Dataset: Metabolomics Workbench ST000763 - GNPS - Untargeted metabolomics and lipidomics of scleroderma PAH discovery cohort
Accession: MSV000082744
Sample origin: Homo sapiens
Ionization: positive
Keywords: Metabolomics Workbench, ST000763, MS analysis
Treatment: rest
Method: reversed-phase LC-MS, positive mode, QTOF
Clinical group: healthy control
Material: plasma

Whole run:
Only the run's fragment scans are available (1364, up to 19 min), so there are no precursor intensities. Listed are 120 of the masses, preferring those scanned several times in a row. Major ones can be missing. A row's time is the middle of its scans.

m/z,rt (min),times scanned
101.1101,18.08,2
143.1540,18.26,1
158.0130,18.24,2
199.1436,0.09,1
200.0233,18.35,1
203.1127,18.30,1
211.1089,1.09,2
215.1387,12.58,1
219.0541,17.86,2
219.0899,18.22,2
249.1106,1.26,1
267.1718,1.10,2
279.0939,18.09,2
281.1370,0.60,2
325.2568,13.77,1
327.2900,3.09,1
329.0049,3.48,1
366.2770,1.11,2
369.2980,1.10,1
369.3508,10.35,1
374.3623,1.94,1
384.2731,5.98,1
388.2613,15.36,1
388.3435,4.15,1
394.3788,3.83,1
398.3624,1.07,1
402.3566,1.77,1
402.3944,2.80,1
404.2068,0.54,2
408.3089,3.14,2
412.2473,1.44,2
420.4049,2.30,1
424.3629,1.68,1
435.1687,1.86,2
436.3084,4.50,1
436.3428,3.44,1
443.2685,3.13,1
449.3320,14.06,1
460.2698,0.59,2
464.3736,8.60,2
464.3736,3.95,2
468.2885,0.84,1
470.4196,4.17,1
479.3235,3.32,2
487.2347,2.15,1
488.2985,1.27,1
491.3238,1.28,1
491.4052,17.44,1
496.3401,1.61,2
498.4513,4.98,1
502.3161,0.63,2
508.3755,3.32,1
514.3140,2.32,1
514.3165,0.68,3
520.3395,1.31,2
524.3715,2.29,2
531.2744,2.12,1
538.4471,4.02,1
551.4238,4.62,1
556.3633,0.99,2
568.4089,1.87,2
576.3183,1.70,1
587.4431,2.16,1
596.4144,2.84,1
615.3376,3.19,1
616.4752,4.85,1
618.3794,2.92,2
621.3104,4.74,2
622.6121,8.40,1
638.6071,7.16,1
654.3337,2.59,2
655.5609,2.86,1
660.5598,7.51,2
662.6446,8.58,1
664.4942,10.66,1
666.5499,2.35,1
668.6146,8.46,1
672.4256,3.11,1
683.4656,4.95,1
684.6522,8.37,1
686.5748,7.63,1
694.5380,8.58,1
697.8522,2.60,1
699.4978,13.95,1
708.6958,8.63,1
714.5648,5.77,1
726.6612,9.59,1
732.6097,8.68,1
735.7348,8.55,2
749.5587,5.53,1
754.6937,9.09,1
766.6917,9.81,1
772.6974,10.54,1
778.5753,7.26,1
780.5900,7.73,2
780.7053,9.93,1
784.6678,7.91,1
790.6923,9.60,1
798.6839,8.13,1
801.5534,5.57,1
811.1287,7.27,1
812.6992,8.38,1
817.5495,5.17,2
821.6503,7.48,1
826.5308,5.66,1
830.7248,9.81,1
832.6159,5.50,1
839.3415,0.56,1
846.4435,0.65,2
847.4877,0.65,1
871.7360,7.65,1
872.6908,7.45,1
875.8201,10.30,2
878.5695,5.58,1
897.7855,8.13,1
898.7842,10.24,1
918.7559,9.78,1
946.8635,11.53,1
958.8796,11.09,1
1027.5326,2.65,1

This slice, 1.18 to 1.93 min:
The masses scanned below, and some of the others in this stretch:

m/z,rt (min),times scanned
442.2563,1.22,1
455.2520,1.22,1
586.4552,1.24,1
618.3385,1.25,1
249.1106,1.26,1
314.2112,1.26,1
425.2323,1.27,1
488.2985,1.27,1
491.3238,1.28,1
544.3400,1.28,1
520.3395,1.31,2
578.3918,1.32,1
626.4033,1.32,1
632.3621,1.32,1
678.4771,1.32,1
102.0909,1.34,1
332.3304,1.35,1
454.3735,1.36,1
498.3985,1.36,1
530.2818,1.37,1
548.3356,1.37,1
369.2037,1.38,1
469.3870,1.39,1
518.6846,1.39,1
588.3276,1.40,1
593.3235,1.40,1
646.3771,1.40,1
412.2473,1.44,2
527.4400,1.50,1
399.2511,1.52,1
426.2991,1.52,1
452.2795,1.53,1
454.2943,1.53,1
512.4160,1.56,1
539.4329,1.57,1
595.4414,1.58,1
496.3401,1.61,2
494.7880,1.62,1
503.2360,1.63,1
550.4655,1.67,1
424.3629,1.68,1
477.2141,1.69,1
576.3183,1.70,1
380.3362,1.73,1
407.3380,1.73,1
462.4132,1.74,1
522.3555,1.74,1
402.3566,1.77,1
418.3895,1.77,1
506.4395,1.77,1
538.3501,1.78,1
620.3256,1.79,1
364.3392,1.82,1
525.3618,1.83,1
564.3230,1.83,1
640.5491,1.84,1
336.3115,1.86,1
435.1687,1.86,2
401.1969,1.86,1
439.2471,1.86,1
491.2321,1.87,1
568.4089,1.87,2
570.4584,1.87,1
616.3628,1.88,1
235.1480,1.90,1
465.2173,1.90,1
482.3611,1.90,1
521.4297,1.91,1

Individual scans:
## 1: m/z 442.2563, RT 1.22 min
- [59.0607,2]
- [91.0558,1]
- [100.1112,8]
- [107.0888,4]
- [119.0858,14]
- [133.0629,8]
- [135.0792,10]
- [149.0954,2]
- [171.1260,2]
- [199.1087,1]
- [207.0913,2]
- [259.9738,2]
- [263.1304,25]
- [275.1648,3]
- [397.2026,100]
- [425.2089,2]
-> Best ion formula, uncertain: C26H36NO5+. Confidence 0.56.
Fragment ions:
  m/z 397.2026 C24H29O5+ loss of C2H7N
  m/z 263.1304 C18H17NO+•
  m/z 119.0858 C9H11+

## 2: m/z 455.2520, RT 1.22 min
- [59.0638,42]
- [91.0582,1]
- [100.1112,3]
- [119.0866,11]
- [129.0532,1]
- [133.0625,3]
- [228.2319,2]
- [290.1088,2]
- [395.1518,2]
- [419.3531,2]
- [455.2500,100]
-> By mass alone: 119.0866 C9H11+, 100.1112 C6H14N+.

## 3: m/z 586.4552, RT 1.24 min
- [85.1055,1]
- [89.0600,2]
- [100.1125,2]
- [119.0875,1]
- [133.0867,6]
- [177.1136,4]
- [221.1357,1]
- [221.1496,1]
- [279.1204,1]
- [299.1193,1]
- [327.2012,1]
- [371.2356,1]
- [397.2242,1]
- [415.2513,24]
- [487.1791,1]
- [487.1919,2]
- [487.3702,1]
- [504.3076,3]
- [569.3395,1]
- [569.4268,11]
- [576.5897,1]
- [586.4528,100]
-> Best ion formula, uncertain: C29H64NO10+. A better scan would help confirm this.

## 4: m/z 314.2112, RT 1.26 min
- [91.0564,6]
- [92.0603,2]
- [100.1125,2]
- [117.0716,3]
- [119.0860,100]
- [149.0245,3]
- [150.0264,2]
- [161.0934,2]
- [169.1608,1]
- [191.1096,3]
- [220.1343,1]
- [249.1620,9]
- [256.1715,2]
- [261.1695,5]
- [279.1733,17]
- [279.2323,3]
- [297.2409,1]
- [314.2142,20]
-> Best ion formula, uncertain: C20H28NO2+. This spectrum alone may not be enough to confirm it. Confidence 0.55.
Fragment ions:
  m/z 314.2142 C20H28NO2+ precursor
  m/z 279.1733 C20H23O+ loss of H2O + NH3
  m/z 119.0860 C9H11+

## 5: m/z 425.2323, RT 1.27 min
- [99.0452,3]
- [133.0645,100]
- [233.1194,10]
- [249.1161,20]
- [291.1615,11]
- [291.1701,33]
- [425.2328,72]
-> Best ion formula, uncertain: C26H33O5+. A better scan would help confirm this. Confidence 0.68.
Fragment ions:
  m/z 425.2328 C26H33O5+ precursor
  m/z 291.1615 C17H23O4+
  m/z 133.0645 C9H9O+

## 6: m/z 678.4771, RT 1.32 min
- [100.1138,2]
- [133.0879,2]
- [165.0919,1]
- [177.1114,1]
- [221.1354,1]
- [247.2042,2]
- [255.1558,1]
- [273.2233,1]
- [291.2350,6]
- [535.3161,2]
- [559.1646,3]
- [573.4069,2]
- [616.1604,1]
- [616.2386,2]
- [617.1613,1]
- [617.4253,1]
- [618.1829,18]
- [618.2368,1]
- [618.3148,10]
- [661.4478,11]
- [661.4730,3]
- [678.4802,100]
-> Best ion formula, uncertain: C35H68NO11+. A better scan would help confirm this.

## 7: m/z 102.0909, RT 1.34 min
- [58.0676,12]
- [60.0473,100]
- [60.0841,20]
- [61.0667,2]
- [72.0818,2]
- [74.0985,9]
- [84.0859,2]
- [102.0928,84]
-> Best ion formula, uncertain: C5H12NO+.

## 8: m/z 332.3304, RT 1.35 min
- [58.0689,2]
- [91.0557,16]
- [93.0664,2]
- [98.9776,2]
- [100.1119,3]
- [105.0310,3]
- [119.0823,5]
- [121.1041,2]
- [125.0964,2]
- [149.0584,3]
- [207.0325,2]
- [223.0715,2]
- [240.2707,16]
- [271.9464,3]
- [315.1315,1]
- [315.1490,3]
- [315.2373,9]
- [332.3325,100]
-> Likely Benzyl-dimethyl-tetradecylammonium, CCCCCCCCCCCCCC[N+](C)(C)Cc1ccccc1 or a close isomer (C23H42N, [M]+).

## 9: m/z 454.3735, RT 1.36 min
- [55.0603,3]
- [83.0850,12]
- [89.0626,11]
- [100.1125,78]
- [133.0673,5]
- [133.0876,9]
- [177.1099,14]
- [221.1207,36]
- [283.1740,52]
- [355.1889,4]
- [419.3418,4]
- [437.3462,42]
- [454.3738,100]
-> Best ion formula, uncertain: C23H52NO7+. A better scan would help confirm this. Confidence 0.74.
Fragment ions:
  m/z 454.3738 C23H52NO7+ precursor
  m/z 437.3462 C23H49O7+ loss of NH3
  m/z 283.1740 C12H27O7+
  m/z 83.0850 C6H11+

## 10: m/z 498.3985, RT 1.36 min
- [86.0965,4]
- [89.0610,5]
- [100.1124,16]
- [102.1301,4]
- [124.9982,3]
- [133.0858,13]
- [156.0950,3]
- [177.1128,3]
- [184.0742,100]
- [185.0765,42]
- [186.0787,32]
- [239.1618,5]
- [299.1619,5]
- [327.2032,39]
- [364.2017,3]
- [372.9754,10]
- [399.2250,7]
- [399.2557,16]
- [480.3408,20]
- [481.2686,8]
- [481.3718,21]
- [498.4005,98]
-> Mass differences fit NH3 to 481.3718. By mass alone: 100.1124 C6H14N+.

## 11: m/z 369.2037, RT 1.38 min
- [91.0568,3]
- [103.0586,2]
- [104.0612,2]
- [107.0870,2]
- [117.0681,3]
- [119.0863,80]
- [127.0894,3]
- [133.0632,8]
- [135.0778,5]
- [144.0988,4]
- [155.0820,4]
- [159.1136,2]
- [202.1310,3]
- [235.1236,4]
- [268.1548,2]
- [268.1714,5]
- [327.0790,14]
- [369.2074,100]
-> Best ion formula, uncertain: C23H29O4+. A better scan would help confirm this. Confidence 0.62.
Fragment ions:
  m/z 369.2074 C23H29O4+ precursor
  m/z 119.0863 C9H11+

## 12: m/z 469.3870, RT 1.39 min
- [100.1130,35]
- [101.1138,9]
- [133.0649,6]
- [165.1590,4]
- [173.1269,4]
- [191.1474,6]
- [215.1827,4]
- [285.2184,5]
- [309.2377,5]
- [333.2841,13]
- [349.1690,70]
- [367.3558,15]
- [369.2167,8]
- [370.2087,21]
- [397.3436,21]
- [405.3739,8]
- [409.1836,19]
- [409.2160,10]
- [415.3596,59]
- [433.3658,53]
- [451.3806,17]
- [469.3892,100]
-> Best ion formula, uncertain: C28H53O5+. A better scan would help confirm this.

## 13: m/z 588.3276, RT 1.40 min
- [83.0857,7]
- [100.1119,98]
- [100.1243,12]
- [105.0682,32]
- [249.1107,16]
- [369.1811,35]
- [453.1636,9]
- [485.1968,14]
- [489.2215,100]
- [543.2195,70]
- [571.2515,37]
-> By mass alone: 100.1119 C6H14N+, 83.0857 C6H11+.

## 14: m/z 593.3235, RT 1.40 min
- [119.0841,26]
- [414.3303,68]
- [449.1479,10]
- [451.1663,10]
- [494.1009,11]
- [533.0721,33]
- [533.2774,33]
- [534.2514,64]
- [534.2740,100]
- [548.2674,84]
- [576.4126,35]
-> Mass differences fit C2H7N to 548.2674, C3H9N to 534.2514.

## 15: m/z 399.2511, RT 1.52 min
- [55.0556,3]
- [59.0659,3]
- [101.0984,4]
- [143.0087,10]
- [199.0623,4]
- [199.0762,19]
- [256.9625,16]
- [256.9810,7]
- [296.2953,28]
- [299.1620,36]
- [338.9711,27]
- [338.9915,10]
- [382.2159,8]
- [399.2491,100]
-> Likely Tri(butoxyethyl)phosphate, CCCCOCCOP(=O)(OCCOCCCC)OCCOCCCC (C18H39O7P, [M+H]+).

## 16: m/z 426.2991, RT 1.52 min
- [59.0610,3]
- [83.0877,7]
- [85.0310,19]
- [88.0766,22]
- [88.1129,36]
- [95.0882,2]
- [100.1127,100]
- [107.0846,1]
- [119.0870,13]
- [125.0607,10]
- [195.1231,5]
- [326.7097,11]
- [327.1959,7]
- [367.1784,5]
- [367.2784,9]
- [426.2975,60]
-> Best ion formula, uncertain: C27H40NO3+. A better scan would help confirm this. Confidence 0.76.
Fragment ions:
  m/z 426.2975 C27H40NO3+ precursor
  m/z 327.1959 C21H27O3+ loss of C6H13N
  m/z 125.0607 C7H9O2+
  m/z 100.1127 C6H14N+
  m/z 88.1129 C5H14N+
  m/z 88.0766 C4H10NO+

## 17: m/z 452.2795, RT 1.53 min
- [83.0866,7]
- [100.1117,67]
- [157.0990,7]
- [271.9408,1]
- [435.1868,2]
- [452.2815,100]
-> Best ion formula, uncertain: C28H38NO4+. Confidence 0.64.
Fragment ions:
  m/z 452.2815 C28H38NO4+ precursor
  m/z 100.1117 C6H14N+
  m/z 83.0866 C6H11+

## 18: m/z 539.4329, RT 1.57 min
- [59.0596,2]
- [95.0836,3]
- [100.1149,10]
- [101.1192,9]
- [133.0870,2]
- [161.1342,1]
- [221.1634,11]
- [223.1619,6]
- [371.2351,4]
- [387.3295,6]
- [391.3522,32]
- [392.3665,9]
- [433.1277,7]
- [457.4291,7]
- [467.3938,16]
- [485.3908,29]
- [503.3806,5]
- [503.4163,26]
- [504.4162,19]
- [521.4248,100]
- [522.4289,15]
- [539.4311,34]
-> Best ion formula, uncertain: C32H59O6+. A better scan would help confirm this.

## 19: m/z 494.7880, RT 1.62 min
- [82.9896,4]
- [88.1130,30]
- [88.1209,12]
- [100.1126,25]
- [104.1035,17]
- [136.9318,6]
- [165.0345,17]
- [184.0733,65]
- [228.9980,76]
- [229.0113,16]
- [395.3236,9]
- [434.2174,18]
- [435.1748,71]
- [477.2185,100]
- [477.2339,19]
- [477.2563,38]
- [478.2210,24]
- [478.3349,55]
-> By mass alone: 100.1126 C6H14N+, 88.1130 C5H14N+.

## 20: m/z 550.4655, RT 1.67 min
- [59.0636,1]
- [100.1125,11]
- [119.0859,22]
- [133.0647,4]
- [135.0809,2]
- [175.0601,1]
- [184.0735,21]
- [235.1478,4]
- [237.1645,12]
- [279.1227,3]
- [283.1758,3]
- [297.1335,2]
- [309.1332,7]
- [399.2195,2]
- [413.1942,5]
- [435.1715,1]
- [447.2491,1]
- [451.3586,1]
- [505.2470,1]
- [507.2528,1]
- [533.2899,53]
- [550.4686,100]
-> By mass alone: 119.0859 C9H11+, 100.1125 C6H14N+.

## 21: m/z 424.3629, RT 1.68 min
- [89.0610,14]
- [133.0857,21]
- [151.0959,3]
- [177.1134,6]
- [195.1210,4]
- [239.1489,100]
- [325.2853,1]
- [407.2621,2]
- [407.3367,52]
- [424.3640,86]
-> Likely Laureth-5, CCCCCCCCCCCCOCCOCCOCCOCCOCCO or a close isomer (C22H46O6, [M+NH4]+). Confidence 0.78.
Fragment ions:
  m/z 424.3640 C22H50NO6+ precursor
  m/z 407.3367 C22H47O6+ loss of NH3
  m/z 239.1489 C10H23O6+

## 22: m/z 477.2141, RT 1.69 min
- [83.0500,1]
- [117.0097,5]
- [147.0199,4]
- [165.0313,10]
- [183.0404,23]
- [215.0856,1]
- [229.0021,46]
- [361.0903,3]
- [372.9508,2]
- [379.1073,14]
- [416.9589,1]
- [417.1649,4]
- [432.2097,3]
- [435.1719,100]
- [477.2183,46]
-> Best ion formula, uncertain: C22H39O7P2+. Confidence 0.74.
Fragment ions:
  m/z 477.2183 C22H39O7P2+ precursor
  m/z 435.1719 C19H33O7P2+ loss of C3H6
  m/z 379.1073 C15H25O7P2+ loss of C7H14
  m/z 229.0021 C5H11O6P2+
  m/z 165.0313 C5H10O4P+
  m/z 147.0199 C5H8O3P+

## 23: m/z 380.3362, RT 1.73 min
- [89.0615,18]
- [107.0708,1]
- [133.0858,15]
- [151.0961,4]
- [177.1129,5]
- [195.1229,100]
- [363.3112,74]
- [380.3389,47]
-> Likely 3,6,9,12-Tetraoxatetracosan-1-ol, CCCCCCCCCCCCOCCOCCOCCOCCO or a close isomer (C20H42O5, [M+NH4]+). Confidence 0.79.
Fragment ions:
  m/z 380.3389 C20H46NO5+ precursor
  m/z 363.3112 C20H43O5+ loss of NH3
  m/z 195.1229 C8H19O5+
  m/z 151.0961 C6H15O4+

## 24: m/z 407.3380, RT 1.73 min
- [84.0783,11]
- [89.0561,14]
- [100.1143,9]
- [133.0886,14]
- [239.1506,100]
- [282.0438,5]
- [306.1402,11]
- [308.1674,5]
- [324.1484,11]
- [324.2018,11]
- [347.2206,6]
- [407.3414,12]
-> Elutes with scan 21, and together they fit one molecule, C22H46O6, as [M+NH4]+ there and [M+H]+ here. Tentatively Laureth-5, CCCCCCCCCCCCOCCOCCOCCOCCOCCO or a related isomer (C22H46O6, [M+H]+). Confidence 0.62. Likely class: Organooxygen compounds.
Structure candidates for C22H46O6 [M+H]+, most likely first:
  Laureth-5, CCCCCCCCCCCCOCCOCCOCCOCCOCCO, p=50%
  CCCCCCCCCCC(C)OCCOCCOCCOCCOCCO, p=3%
  none of these, p=47%
Fragment ions:
  m/z 407.3414 C22H47O6+ precursor
  m/z 239.1506 C10H23O6+

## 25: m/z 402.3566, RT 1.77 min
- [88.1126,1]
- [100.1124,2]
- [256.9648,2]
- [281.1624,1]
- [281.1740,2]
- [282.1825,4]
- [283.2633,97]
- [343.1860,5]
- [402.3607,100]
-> Best ion formula, uncertain: C23H48NO4+. Confidence 0.51.
Fragment ions:
  m/z 402.3607 C23H48NO4+ precursor
  m/z 283.2633 C18H35O2+

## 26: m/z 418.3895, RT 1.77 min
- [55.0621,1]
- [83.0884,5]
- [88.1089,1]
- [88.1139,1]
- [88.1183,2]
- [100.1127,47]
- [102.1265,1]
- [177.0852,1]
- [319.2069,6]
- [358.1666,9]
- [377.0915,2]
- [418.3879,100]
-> By mass alone: 100.1127 C6H14N+. Candidate ion formulas, none certain: C24H52NO4+, score 0.18.

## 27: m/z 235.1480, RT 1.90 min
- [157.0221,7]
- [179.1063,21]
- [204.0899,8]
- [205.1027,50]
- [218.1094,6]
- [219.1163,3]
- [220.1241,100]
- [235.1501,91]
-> Best ion formula, uncertain: C18H19+. Confidence 0.70.
Fragment ions:
  m/z 235.1501 C18H19+ precursor
  m/z 220.1241 C17H16+•
  m/z 205.1027 C16H13+ loss of C2H6

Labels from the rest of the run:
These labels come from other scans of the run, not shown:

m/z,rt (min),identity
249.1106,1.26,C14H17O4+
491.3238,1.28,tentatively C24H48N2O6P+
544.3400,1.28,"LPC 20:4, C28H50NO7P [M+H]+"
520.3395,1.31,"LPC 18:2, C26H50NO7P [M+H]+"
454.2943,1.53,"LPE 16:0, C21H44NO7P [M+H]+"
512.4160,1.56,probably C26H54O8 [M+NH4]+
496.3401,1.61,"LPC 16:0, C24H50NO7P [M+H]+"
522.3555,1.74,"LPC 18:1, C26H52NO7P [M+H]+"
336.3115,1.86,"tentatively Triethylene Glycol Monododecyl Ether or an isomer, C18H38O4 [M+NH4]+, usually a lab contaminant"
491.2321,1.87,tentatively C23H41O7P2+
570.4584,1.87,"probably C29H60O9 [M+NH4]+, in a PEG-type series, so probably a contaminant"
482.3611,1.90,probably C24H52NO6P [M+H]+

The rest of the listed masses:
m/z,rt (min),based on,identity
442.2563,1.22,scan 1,tentatively C26H36NO5+
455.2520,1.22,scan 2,unassigned
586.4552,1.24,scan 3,tentatively C29H64NO10+
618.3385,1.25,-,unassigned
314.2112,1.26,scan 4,tentatively C20H28NO2+
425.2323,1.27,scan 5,tentatively C26H33O5+
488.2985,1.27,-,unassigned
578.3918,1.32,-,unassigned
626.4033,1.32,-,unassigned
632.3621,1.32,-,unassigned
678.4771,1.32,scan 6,tentatively C35H68NO11+
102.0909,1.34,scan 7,tentatively C5H12NO+
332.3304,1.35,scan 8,"likely Benzyl-dimethyl-tetradecylammonium or an isomer, C23H42N [M]+, usually a lab contaminant"
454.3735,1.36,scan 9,tentatively C23H52NO7+
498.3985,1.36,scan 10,unassigned
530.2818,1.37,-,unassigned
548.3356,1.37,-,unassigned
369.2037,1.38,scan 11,tentatively C23H29O4+
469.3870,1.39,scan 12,tentatively C28H53O5+
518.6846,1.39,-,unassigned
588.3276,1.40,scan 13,unassigned
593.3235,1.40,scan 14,unassigned
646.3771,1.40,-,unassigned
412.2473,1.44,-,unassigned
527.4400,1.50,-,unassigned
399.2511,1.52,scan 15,"likely Tri(butoxyethyl)phosphate, C18H39O7P [M+H]+, usually a lab contaminant"
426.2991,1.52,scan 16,tentatively C27H40NO3+
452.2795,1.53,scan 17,tentatively C28H38NO4+
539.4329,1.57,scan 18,tentatively C32H59O6+
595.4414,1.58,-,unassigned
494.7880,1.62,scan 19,unassigned
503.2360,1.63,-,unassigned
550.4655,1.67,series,"probably a PEG-type polymer or detergent, in a series with steps of C2H4O"
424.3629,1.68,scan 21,"likely Laureth-5 or an isomer, C22H46O6 [M+NH4]+, usually a lab contaminant"
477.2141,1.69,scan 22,tentatively C22H39O7P2+
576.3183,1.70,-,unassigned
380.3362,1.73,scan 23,"likely 3,6,9,12-Tetraoxatetracosan-1-ol or an isomer, C20H42O5 [M+NH4]+, usually a lab contaminant"
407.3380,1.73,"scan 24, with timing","probably [M+H]+ of the molecule that gives 424.3629 (likely Laureth-5 or an isomer), usually a lab contaminant"
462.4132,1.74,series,"probably a PEG-type polymer or detergent, in a series with steps of C2H4O"
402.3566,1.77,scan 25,tentatively C23H48NO4+
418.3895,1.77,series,"probably a PEG-type polymer or detergent, in a series with steps of C2H4O"
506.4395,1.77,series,"probably a PEG-type polymer or detergent, in a series with steps of C2H4O"
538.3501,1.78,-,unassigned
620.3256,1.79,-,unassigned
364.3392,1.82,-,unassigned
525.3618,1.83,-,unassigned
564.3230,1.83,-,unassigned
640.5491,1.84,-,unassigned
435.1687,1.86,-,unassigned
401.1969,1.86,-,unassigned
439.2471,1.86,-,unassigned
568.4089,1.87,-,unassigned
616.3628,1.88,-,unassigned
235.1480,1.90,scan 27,tentatively C18H19+
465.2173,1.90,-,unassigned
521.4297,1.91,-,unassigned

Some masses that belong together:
- At 1.68 min, 2 masses probably come from one molecule, likely Laureth-5 or an isomer (C22H46O6), usually a lab contaminant: 424.3629 [M+NH4]+ and 407.3380 [M+H]+.